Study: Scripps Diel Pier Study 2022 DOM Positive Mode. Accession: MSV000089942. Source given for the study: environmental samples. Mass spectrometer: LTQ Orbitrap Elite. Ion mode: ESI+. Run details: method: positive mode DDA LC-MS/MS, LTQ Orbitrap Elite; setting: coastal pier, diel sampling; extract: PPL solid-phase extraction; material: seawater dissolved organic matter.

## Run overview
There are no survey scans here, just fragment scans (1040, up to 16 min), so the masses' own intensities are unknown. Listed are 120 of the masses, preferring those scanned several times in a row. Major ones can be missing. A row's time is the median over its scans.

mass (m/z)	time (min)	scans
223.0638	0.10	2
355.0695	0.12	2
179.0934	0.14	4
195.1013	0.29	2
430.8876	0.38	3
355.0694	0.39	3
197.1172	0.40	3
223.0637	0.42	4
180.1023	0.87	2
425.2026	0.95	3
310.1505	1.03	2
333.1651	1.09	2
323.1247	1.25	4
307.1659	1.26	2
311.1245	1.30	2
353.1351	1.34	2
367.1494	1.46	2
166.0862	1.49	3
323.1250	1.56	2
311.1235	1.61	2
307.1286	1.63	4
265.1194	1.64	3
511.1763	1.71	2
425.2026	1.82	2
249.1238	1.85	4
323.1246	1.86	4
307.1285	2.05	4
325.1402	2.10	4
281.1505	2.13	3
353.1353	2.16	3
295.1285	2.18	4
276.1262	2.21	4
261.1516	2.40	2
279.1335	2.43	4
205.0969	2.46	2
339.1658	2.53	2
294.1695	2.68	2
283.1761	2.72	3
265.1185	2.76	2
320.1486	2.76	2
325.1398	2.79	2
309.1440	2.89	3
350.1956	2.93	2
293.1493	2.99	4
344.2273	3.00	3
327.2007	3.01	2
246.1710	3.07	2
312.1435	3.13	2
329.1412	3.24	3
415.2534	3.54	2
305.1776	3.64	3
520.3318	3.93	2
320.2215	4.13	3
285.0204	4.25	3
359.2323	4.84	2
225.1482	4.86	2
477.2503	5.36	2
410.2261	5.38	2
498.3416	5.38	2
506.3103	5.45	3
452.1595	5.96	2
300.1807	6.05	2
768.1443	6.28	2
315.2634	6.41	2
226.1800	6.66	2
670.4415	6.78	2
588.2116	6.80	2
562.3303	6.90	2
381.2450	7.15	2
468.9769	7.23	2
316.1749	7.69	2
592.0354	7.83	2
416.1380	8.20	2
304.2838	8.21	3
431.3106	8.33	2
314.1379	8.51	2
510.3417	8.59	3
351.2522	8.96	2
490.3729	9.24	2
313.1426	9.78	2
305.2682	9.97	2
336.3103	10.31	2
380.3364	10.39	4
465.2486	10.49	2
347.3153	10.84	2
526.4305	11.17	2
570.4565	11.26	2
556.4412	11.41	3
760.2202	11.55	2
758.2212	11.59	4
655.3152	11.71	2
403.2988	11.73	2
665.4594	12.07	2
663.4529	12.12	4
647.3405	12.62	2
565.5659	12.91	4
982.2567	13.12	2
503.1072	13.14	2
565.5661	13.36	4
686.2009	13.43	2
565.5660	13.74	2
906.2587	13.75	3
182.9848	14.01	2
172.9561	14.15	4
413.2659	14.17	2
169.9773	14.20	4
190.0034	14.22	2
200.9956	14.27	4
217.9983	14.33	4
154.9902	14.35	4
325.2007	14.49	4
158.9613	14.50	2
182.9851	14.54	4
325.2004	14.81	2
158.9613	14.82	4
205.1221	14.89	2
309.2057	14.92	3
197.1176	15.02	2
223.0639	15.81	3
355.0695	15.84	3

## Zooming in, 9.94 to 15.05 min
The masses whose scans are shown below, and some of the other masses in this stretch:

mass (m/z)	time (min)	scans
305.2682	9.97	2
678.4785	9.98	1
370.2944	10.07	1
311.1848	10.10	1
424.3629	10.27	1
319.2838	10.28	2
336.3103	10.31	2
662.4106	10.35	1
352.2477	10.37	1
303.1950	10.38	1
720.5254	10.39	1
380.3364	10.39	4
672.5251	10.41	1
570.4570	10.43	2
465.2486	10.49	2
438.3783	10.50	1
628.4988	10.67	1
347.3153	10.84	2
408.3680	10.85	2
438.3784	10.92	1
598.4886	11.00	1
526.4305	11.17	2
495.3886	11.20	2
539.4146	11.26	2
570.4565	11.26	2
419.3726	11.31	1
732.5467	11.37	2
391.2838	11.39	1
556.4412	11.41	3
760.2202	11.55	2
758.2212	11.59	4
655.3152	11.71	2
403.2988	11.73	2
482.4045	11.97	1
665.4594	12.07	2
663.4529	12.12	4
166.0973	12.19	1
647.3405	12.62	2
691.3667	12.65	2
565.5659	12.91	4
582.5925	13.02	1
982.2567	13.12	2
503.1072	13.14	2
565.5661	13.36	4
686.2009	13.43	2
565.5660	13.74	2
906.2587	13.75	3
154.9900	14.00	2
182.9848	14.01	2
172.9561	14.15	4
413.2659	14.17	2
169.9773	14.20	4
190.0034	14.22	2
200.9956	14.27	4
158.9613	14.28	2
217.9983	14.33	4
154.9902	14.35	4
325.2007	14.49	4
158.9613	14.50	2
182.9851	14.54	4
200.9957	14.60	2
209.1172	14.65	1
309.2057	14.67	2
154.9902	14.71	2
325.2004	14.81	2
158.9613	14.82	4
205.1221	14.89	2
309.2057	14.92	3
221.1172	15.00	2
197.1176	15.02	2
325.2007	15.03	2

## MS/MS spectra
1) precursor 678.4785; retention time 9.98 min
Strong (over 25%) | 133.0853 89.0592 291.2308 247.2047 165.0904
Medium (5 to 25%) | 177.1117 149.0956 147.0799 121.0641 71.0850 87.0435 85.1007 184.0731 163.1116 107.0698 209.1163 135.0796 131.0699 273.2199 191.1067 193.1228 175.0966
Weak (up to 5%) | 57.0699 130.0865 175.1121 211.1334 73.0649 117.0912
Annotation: [M+NH4]+ of C35H64O11; a weak lead is CCCCCCCCCc1ccc(OCCOCCOCCOCCOCCOCCOCCOCCOCCOCCO)cc1 or something close to it.
Fragment ions: 57.0699: C4H9+; 71.0850: C5H11+; 85.1007: C6H13+; 87.0435: C4H7O2+; 89.0592: C4H9O2+; 107.0698: C4H11O3+; 121.0641: C8H9O+; 131.0699: C6H11O3+; 133.0853: C6H13O3+; 135.0796: C9H11O+; 147.0799: C10H11O+; 149.0956: C10H13O+; 163.1116: C11H15O+; 165.0904: C10H13O2+; 175.0966: C8H15O4+; 177.1117: C8H17O4+; 191.1067: C12H15O2+; 209.1163: C12H17O3+; 247.2047: C17H27O+; 273.2199: C19H29O+; 291.2308: C19H31O2+
Structure candidates for C35H64O11 [M+NH4]+, most likely first: 0.17 CCCCCCCCCc1ccc(OCCOCCOCCOCCOCCOCCOCCOCCOCCOCCO)cc1; 0.14 CCCCCCC(C)(C)c1ccc(OCCOCCOCCOCCOCCOCCOCCOCCOCCOCCO)cc1; 0.06 CC(C)CC(C)CC(C)c1ccc(OCCOCCOCCOCCOCCOCCOCCOCCOCCOCCO)cc1; 0.63 something else

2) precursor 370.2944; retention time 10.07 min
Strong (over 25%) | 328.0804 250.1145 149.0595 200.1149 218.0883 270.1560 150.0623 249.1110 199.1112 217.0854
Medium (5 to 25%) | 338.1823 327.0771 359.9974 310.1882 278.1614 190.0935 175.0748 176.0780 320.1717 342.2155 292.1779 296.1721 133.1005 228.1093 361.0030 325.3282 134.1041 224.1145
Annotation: Best ion formula, uncertain: C21H40NO4+.

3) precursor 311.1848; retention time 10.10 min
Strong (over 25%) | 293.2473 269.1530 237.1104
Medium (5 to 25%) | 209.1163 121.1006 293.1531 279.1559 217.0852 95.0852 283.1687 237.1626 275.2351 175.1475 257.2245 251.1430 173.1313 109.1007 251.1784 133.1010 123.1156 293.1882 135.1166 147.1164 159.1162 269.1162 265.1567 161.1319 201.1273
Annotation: Best ion formula, uncertain: C17H27O5+. This spectrum alone may not be enough to confirm it.

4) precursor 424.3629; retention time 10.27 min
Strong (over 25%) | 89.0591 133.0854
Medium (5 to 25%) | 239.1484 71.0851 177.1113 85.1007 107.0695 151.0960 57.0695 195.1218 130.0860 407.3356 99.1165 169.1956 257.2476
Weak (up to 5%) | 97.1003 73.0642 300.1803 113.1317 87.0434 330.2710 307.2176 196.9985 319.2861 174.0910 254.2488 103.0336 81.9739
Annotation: Laureth-5, CCCCCCCCCCCCOCCOCCOCCOCCOCCO or a close isomer (C22H46O6, [M+NH4]+). Class: Organooxygen compounds.
Fragment ions: 57.0695: C4H9+; 71.0851: C5H11+; 73.0642: C4H9O+; 85.1007: C6H13+; 97.1003: C7H13+; 99.1165: C7H15+; 107.0695: C4H11O3+; 151.0960: C6H15O4+; 195.1218: C8H19O5+; 239.1484: C10H23O6+; 407.3356: C22H47O6+ (loss of NH3)
Structure candidates for C22H46O6 [M+NH4]+, most likely first: 0.34 Laureth-5, CCCCCCCCCCCCOCCOCCOCCOCCOCCO; 0.07 CCCCCC(C)CCCCCOCCOCCOCCOCCOCCO; 0.06 CCCCCCCCC(C)CCOCCOCCOCCOCCOCCO; 0.03 CCCCCCC(C)CCCCOCCOCCOCCOCCOCCO; 0.50 something else

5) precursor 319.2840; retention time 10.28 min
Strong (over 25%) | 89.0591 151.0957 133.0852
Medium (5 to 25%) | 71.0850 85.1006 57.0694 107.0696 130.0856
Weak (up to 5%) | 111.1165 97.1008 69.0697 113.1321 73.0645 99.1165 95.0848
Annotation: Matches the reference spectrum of Triethylene Glycol Monododecyl Ether. Formula C18H38O4, ion [M+H]+, structure CCCCCCCCCCCCOCCOCCOCCO. Chain isomers are possible.
Fragment ions: 57.0694: C4H9+; 71.0850: C5H11+; 73.0645: C4H9O+; 85.1006: C6H13+; 97.1008: C7H13+; 99.1165: C7H15+; 107.0696: C4H11O3+; 151.0957: C6H15O4+

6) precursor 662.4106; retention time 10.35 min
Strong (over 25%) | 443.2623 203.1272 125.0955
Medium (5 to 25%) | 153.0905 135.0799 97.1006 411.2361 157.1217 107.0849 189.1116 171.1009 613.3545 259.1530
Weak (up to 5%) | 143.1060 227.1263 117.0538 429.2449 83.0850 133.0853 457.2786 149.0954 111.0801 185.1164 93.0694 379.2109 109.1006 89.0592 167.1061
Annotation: Likely formula C33H56O12 ([M+NH4]+, ion C33H60NO12+).
Fragment ions: 97.1006: C7H13+; 107.0849: C8H11+; 117.0538: C5H9O3+; 125.0955: C8H13O+; 135.0799: C9H11O+; 143.1060: C8H15O2+; 153.0905: C9H13O2+; 157.1217: C9H17O2+; 171.1009: C9H15O3+; 189.1116: C9H17O4+; 203.1272: C10H19O4+; 227.1263: C12H19O4+; 259.1530: C13H23O5+; 411.2361: C22H35O7+; 443.2623: C23H39O8+; 613.3545: C32H53O11+
Structure candidates for C33H56O12 [M+NH4]+, most likely first: 0.17 COC(=O)CCCCCCCC(=O)OCC(COC(=O)CCCCCCCC(=O)OC)OC(=O)CCCCCCCC(=O)OC (in silico); 0.83 something else

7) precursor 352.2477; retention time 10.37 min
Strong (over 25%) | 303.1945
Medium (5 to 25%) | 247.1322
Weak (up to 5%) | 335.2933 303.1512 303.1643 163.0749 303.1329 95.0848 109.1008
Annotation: Composition C20H34NO4+; not identified further.
Fragment ions: 303.1945: C19H27O3+
Structure candidates for C20H30O4 [M+NH4]+, most likely first: 0.27 methyl 4-(11-methoxy-11-oxoundecyl)benzoate, COC(=O)CCCCCCCCCCc1ccc(C(=O)OC)cc1; 0.73 something else

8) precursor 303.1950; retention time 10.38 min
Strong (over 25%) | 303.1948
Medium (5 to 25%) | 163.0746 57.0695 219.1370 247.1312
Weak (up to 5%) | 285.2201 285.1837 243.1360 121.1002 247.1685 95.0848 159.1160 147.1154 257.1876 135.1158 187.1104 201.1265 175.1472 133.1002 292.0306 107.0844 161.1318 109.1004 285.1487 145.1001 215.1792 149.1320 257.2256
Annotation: Composition C19H27O3+; not identified further.
Fragment ions: 57.0695: C4H9+; 95.0848: C7H11+; 107.0844: C8H11+; 109.1004: C8H13+; 121.1002: C9H13+; 133.1002: C10H13+; 135.1158: C10H15+; 145.1001: C11H13+; 147.1154: C11H15+; 149.1320: C11H17+; 159.1160: C12H15+; 161.1318: C12H17+; 163.0746: C10H11O2+; 175.1472: C13H19+; 187.1104: C13H15O+; 201.1265: C14H17O+; 215.1792: C16H23+ (loss of C3H4O3); 219.1370: C14H19O2+ (loss of C5H8O); 243.1360: C16H19O2+ (loss of C3H8O); 247.1312: C15H19O3+ (loss of C4H8); 247.1685: C16H23O2+ (loss of C3H4O); 285.1837: C19H25O2+ (loss of H2O); 303.1948: C19H27O3+ (precursor)

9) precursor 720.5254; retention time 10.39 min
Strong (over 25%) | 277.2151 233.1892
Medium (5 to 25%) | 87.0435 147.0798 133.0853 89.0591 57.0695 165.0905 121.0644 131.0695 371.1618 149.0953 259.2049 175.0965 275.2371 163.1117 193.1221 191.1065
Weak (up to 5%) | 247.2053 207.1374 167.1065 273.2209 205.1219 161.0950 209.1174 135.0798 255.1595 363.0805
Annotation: Likely formula C38H70O11 ([M+NH4]+, ion C38H74NO11+).
Fragment ions: 57.0695: C4H9+; 87.0435: C4H7O2+; 121.0644: C8H9O+; 131.0695: C6H11O3+; 147.0798: C10H11O+; 149.0953: C10H13O+; 161.0950: C11H13O+; 163.1117: C11H15O+; 165.0905: C10H13O2+; 167.1065: C10H15O2+; 175.0965: C8H15O4+; 191.1065: C12H15O2+; 193.1221: C12H17O2+; 205.1219: C13H17O2+; 207.1374: C13H19O2+; 233.1892: C16H25O+; 247.2053: C17H27O+; 259.2049: C18H27O+; 273.2209: C19H29O+; 277.2151: C18H29O2+

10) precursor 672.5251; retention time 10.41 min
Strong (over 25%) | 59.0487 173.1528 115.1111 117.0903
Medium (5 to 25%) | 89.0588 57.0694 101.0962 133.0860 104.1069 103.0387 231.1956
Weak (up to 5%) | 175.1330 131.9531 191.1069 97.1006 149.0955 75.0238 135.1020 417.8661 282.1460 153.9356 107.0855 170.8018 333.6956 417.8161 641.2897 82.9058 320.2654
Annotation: Likely formula C34H70O11 ([M+NH4]+, ion C34H74NO11+).
Fragment ions: 57.0694: C4H9+; 59.0487: C3H7O+; 89.0588: C4H9O2+; 101.0962: C6H13O+; 103.0387: C4H7O3+; 115.1111: C7H15O+; 117.0903: C6H13O2+; 133.0860: C6H13O3+; 173.1528: C10H21O2+; 175.1330: C9H19O3+
Structure candidates for C34H70O11 [M+NH4]+, most likely first: 0.20 CCCCOC(C)COC(C)COC(C)COC(C)COC(C)COC(C)COC(C)COC(C)COC(C)COC(C)CO; 0.18 CCCCOCC(C)OCC(C)OCC(C)OCC(C)OCC(C)OCC(C)OCC(C)OCC(C)OCC(C)OCC(C)O (in silico); 0.62 something else

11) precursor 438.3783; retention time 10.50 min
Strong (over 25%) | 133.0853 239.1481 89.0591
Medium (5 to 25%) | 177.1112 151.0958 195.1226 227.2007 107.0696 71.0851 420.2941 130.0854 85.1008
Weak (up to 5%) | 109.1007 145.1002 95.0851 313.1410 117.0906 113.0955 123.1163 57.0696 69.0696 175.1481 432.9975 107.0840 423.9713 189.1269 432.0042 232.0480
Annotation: Likely formula C23H48O6 ([M+NH4]+, ion C23H52NO6+).
Fragment ions: 71.0851: C5H11+; 85.1008: C6H13+; 107.0696: C4H11O3+; 151.0958: C6H15O4+; 195.1226: C8H19O5+; 239.1481: C10H23O6+
Structure candidates for C23H48O6 [M+NH4]+, most likely first: 0.22 2-[2-[2-[2-(2-tridecoxyethoxy)ethoxy]ethoxy]ethoxy]ethanol, CCCCCCCCCCCCCOCCOCCOCCOCCOCCO; 0.05 CCCCCCCCCCCC(C)OCCOCCOCCOCCOCCO (in silico); 0.73 something else

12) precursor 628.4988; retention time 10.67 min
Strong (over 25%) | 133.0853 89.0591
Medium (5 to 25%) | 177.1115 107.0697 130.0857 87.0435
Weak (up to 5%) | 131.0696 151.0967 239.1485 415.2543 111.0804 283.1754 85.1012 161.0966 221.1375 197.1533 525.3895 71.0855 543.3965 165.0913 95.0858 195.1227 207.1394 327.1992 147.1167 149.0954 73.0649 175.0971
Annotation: Best ion formula, uncertain: C32H70NO10+. Class: Organooxygen compounds.
Fragment ions: 87.0435: C4H7O2+; 89.0591: C4H9O2+; 107.0697: C4H11O3+; 133.0853: C6H13O3+; 177.1115: C8H17O4+

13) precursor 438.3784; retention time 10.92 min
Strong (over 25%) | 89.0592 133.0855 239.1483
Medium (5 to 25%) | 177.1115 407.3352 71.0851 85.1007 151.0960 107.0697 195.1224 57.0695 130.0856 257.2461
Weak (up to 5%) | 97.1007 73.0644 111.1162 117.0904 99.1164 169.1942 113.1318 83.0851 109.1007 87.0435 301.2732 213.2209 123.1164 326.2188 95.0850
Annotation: Likely formula C23H48O6 ([M+NH4]+, ion C23H52NO6+).
Fragment ions: 57.0695: C4H9+; 71.0851: C5H11+; 85.1007: C6H13+; 107.0697: C4H11O3+; 151.0960: C6H15O4+; 195.1224: C8H19O5+; 239.1483: C10H23O6+; 407.3352: C22H47O6+ (loss of CH5N)
Structure candidates for C23H48O6 [M+NH4]+, most likely first: 0.22 2-[2-[2-[2-(2-tridecoxyethoxy)ethoxy]ethoxy]ethoxy]ethanol, CCCCCCCCCCCCCOCCOCCOCCOCCOCCO; 0.05 CCCCCCCCCCCC(C)OCCOCCOCCOCCOCCO (in silico); 0.73 something else

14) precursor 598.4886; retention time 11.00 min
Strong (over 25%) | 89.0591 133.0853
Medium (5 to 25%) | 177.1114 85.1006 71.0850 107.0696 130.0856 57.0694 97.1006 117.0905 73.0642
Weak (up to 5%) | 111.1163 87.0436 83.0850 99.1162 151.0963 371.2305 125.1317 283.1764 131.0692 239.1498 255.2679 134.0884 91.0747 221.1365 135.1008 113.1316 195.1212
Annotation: Composition C31H68NO9+; not identified further. Class: Organooxygen compounds.
Fragment ions: 57.0694: C4H9+; 71.0850: C5H11+; 73.0642: C4H9O+; 83.0850: C6H11+; 85.1006: C6H13+; 87.0436: C4H7O2+; 97.1006: C7H13+; 107.0696: C4H11O3+; 111.1163: C8H15+; 117.0905: C6H13O2+

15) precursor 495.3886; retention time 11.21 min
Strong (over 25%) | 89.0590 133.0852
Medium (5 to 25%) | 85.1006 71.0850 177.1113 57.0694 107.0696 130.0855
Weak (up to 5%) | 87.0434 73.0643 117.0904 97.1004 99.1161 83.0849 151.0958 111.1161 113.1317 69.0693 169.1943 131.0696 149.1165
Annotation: Composition C26H55O8+; not identified further. Class: Organooxygen compounds.
Fragment ions: 57.0694: C4H9+; 71.0850: C5H11+; 73.0643: C4H9O+; 85.1006: C6H13+; 87.0434: C4H7O2+; 89.0590: C4H9O2+; 107.0696: C4H11O3+; 117.0904: C6H13O2+; 133.0852: C6H13O3+; 177.1113: C8H17O4+

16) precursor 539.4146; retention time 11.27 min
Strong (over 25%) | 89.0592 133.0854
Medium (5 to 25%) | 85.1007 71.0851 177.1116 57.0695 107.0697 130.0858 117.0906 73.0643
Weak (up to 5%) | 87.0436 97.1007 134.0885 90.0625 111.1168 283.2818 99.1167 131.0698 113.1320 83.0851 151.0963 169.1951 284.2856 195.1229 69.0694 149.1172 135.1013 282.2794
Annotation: Composition C28H59O9+; not identified further. Class: Organooxygen compounds.
Fragment ions: 57.0695: C4H9+; 71.0851: C5H11+; 73.0643: C4H9O+; 85.1007: C6H13+; 87.0436: C4H7O2+; 89.0592: C4H9O2+; 107.0697: C4H11O3+; 117.0906: C6H13O2+; 133.0854: C6H13O3+; 177.1116: C8H17O4+

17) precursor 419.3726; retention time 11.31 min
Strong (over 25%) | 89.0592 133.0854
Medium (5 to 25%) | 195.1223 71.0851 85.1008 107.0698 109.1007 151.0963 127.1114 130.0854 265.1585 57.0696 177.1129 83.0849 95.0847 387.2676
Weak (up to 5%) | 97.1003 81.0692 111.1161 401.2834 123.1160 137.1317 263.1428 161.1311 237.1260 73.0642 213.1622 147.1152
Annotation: Likely formula C24H50O5 ([M+H]+, ion C24H51O5+). Class: Organooxygen compounds.
Fragment ions: 57.0696: C4H9+; 71.0851: C5H11+; 81.0692: C6H9+; 83.0849: C6H11+; 85.1008: C6H13+; 95.0847: C7H11+; 97.1003: C7H13+; 107.0698: C4H11O3+; 109.1007: C8H13+; 111.1161: C8H15+; 123.1160: C9H15+; 127.1114: C8H15O+; 137.1317: C10H17+; 151.0963: C6H15O4+; 195.1223: C8H19O5+
Structure candidates for C24H50O5 [M+H]+, most likely first: 0.49 2-[2-[2-(2-hexadecoxyethoxy)ethoxy]ethoxy]ethanol, CCCCCCCCCCCCCCCCOCCOCCOCCOCCO; 0.51 something else

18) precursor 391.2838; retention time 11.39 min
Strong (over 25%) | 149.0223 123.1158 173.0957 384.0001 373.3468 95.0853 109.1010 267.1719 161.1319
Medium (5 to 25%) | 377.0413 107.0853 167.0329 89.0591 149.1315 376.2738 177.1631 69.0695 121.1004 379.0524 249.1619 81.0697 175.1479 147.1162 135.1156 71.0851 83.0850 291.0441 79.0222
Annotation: Composition C24H39O4+; not identified further.
Fragment ions: 69.0695: C5H9+; 71.0851: C5H11+; 81.0697: C6H9+; 83.0850: C6H11+; 95.0853: C7H11+; 107.0853: C8H11+; 109.1010: C8H13+; 121.1004: C9H13+; 123.1158: C9H15+; 135.1156: C10H15+; 147.1162: C11H15+; 149.0223: C8H5O3+; 149.1315: C11H17+; 161.1319: C12H17+; 167.0329: C8H7O4+; 173.0957: C12H13O+; 175.1479: C13H19+; 177.1631: C13H21+
Structure candidates for C24H38O4 [M+H]+, most likely first: 0.05 COC(=O)CC(=O)OCC=C(C)CCC1C(C)=CCC2C(C)(C)CCCC12C; 0.05 CC1=CC2CC(C)=C(CCC3(C)CCC(C(C)C(=O)O)OO3)C(C)(C)C2CC1; 0.90 something else

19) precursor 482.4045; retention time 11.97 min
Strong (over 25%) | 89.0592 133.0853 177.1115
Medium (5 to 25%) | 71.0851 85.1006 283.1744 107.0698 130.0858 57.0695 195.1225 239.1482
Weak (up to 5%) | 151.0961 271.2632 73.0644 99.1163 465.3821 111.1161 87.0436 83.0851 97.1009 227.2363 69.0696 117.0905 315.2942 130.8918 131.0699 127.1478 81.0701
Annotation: Likely formula C25H52O7 ([M+NH4]+, ion C25H56NO7+).
Fragment ions: 57.0695: C4H9+; 71.0851: C5H11+; 85.1006: C6H13+; 107.0698: C4H11O3+; 151.0961: C6H15O4+; 195.1225: C8H19O5+; 239.1482: C10H23O6+; 283.1744: C12H27O7+

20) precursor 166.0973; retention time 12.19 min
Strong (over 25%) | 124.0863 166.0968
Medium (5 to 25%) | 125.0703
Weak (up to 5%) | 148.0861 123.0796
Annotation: Likely formula C8H11N3O ([M+H]+, ion C8H12N3O+). Class: Organonitrogen compounds.
Fragment ions: 124.0863: C6H10N3+ (loss of C2H2O); 125.0703: C6H9N2O+ (loss of C2H3N); 166.0968: C8H12N3O+ (precursor)
Structure candidates for C8H11N3O [M+H]+, most likely first: 0.05 N-(4,6-dimethylpyrimidin-2-yl)acetamide, CC(=O)Nc1nc(C)cc(C)n1; 0.05 N-(2,5-dimethylpyrimidin-4-yl)acetamide, CC(=O)Nc1nc(C)ncc1C (in silico); 0.90 something else

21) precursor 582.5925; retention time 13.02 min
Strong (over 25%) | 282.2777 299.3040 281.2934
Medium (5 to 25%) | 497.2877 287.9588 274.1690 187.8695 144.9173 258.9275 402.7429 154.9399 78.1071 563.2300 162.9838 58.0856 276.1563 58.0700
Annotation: Composition C36H76N3O2+; not identified further. Another ion of the same compound would help confirm this.
Fragment ions: 281.2934: C18H37N2+; 282.2777: C18H36NO+; 299.3040: C18H39N2O+

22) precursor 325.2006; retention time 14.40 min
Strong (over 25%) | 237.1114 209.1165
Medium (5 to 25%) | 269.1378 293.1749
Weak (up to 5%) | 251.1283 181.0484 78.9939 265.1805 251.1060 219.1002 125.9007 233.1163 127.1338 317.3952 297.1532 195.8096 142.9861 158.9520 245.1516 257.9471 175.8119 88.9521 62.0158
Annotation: Likely formula C18H28O5 ([M+H]+, ion C18H29O5+).
Fragment ions: 209.1165: C12H17O3+; 237.1114: C13H17O4+ (loss of C5H12O); 269.1378: C14H21O5+ (loss of C4H8)

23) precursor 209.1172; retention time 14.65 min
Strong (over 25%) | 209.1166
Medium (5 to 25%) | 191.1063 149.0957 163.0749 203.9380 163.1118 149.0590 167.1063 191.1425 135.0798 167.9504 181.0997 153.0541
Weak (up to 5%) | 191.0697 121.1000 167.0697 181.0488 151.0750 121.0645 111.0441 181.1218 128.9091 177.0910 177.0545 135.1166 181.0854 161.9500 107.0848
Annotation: Composition C12H17O3+; not identified further.
Fragment ions: 107.0848: C8H11+; 111.0441: C6H7O2+ (loss of C6H10O); 121.0645: C8H9O+ (loss of C4H8O2); 121.1000: C9H13+ (loss of C3H4O3); 135.0798: C9H11O+ (loss of C3H6O2); 135.1166: C10H15+ (loss of C2H2O3); 149.0590: C9H9O2+ (loss of C3H8O); 149.0957: C10H13O+ (loss of C2H4O2); 151.0750: C9H11O2+ (loss of C3H6O); 153.0541: C8H9O3+ (loss of C4H8); 163.0749: C10H11O2+ (loss of C2H6O); 163.1118: C11H15O+ (loss of CH2O2); 167.0697: C9H11O3+ (loss of C3H6); 167.1063: C10H15O2+ (loss of C2H2O); 177.0910: C11H13O2+ (loss of CH4O); 181.0854: C10H13O3+ (loss of C2H4); 181.1218: C11H17O2+ (loss of CO); 191.1063: C12H15O2+ (loss of H2O); 209.1166: C12H17O3+ (precursor)

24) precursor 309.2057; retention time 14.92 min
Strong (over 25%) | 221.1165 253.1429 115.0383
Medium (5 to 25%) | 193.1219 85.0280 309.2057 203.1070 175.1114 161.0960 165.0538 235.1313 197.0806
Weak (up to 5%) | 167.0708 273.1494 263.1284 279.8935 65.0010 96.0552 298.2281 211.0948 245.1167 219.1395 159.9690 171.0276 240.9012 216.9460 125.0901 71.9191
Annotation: Likely formula C18H28O4 ([M+H]+, ion C18H29O4+).
Fragment ions: 65.0010: C4HO+; 85.0280: C4H5O2+; 115.0383: C5H7O3+; 161.0960: C11H13O+; 165.0538: C9H9O3+; 175.1114: C12H15O+; 193.1219: C12H17O2+; 197.0806: C10H13O4+; 211.0948: C11H15O4+ (loss of C7H14); 221.1165: C13H17O3+ (loss of C5H12O); 235.1313: C14H19O3+ (loss of C4H10O); 253.1429: C14H21O4+ (loss of C4H8); 309.2057: C18H29O4+ (precursor)

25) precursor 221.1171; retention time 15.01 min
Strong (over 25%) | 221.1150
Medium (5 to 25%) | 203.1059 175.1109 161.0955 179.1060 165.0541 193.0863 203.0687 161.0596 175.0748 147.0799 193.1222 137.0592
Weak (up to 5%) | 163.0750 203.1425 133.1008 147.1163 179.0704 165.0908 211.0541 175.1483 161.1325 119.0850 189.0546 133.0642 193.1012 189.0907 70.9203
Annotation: Composition C13H17O3+; not identified further.
Fragment ions: 119.0850: C9H11+; 133.0642: C9H9O+ (loss of C4H8O2); 133.1008: C10H13+ (loss of C3H4O3); 137.0592: C8H9O2+ (loss of C5H8O); 147.0799: C10H11O+ (loss of C3H6O2); 147.1163: C11H15+ (loss of C2H2O3); 161.0596: C10H9O2+ (loss of C3H8O); 161.0955: C11H13O+ (loss of C2H4O2); 163.0750: C10H11O2+ (loss of C3H6O); 165.0541: C9H9O3+ (loss of C4H8); 165.0908: C10H13O2+ (loss of C3H4O); 175.0748: C11H11O2+ (loss of C2H6O); 175.1109: C12H15O+ (loss of CH2O2); 179.0704: C10H11O3+ (loss of C3H6); 179.1060: C11H15O2+ (loss of C2H2O); 189.0907: C12H13O2+ (loss of CH4O); 193.1222: C12H17O2+ (loss of CO); 203.1059: C13H15O2+ (loss of H2O); 221.1150: C13H17O3+ (precursor)

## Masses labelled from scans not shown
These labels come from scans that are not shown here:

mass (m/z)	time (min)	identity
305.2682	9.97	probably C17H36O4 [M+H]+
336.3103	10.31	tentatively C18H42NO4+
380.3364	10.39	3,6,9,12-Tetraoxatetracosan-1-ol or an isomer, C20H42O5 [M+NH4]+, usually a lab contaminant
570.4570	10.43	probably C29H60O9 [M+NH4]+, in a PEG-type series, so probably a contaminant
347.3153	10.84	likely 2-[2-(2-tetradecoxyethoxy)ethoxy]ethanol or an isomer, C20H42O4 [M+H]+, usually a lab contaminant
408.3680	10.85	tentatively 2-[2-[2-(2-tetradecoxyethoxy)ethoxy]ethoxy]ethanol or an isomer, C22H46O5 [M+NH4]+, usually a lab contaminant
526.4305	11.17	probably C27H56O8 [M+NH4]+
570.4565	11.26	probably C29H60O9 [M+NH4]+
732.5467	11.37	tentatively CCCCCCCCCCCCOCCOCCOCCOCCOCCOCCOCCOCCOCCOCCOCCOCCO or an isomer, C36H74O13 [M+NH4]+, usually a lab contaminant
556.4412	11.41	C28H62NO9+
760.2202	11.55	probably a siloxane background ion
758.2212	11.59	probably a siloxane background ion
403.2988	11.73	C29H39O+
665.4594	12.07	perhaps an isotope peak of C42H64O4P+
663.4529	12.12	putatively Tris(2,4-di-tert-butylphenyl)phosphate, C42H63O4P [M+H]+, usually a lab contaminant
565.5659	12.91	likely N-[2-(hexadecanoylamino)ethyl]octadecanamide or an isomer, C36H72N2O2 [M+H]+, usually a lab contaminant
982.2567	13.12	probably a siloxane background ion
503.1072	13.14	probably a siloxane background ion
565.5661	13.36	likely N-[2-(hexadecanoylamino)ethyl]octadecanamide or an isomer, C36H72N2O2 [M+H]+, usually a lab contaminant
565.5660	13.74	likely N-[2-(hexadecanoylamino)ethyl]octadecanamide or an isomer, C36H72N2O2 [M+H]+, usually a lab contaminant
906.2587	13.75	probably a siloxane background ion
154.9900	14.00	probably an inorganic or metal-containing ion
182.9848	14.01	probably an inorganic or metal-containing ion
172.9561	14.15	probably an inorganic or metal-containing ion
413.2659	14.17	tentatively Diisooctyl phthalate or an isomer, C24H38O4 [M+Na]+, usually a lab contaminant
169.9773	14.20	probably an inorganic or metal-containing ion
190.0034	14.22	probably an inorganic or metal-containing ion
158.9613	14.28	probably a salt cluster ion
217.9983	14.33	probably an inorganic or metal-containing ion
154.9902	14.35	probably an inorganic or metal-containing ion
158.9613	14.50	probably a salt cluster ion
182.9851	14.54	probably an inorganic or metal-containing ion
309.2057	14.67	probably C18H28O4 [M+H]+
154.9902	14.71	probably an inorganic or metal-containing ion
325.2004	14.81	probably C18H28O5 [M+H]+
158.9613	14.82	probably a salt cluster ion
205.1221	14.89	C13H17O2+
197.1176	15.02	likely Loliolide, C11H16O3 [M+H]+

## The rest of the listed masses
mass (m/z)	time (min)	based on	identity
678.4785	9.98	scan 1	tentatively CCCCCCCCCc1ccc(OCCOCCOCCOCCOCCOCCOCCOCCOCCOCCO)cc1 or an isomer, C35H64O11 [M+NH4]+, usually a lab contaminant
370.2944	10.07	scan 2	tentatively C21H40NO4+
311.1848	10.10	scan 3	tentatively C17H27O5+
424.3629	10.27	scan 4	Laureth-5 or an isomer, C22H46O6 [M+NH4]+, usually a lab contaminant
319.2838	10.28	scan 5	putatively Triethylene Glycol Monododecyl Ether or an isomer, C18H38O4 [M+H]+, usually a lab contaminant
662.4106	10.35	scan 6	probably C33H56O12 [M+NH4]+
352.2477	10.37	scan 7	C20H34NO4+
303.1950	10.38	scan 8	C19H27O3+
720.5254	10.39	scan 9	probably C38H70O11 [M+NH4]+
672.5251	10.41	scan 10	probably C34H70O11 [M+NH4]+
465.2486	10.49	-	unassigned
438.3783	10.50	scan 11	probably C23H48O6 [M+NH4]+, in a PEG-type series, so probably a contaminant
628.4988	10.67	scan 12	tentatively C32H70NO10+
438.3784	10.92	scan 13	probably C23H48O6 [M+NH4]+, in a PEG-type series, so probably a contaminant
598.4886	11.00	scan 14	C31H68NO9+
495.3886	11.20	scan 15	C26H55O8+
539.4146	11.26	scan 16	C28H59O9+
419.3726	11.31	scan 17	probably C24H50O5 [M+H]+
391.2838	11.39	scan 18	C24H39O4+
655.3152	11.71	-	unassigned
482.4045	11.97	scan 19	probably C25H52O7 [M+NH4]+
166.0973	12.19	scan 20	probably C8H11N3O [M+H]+
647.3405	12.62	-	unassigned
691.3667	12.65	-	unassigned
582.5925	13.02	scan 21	probably C36H76N3O2+
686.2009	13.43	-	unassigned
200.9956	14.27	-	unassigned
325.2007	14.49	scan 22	probably C18H28O5 [M+H]+
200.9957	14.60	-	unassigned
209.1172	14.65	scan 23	C12H17O3+
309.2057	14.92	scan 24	probably C18H28O4 [M+H]+
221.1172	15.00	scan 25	C13H17O3+
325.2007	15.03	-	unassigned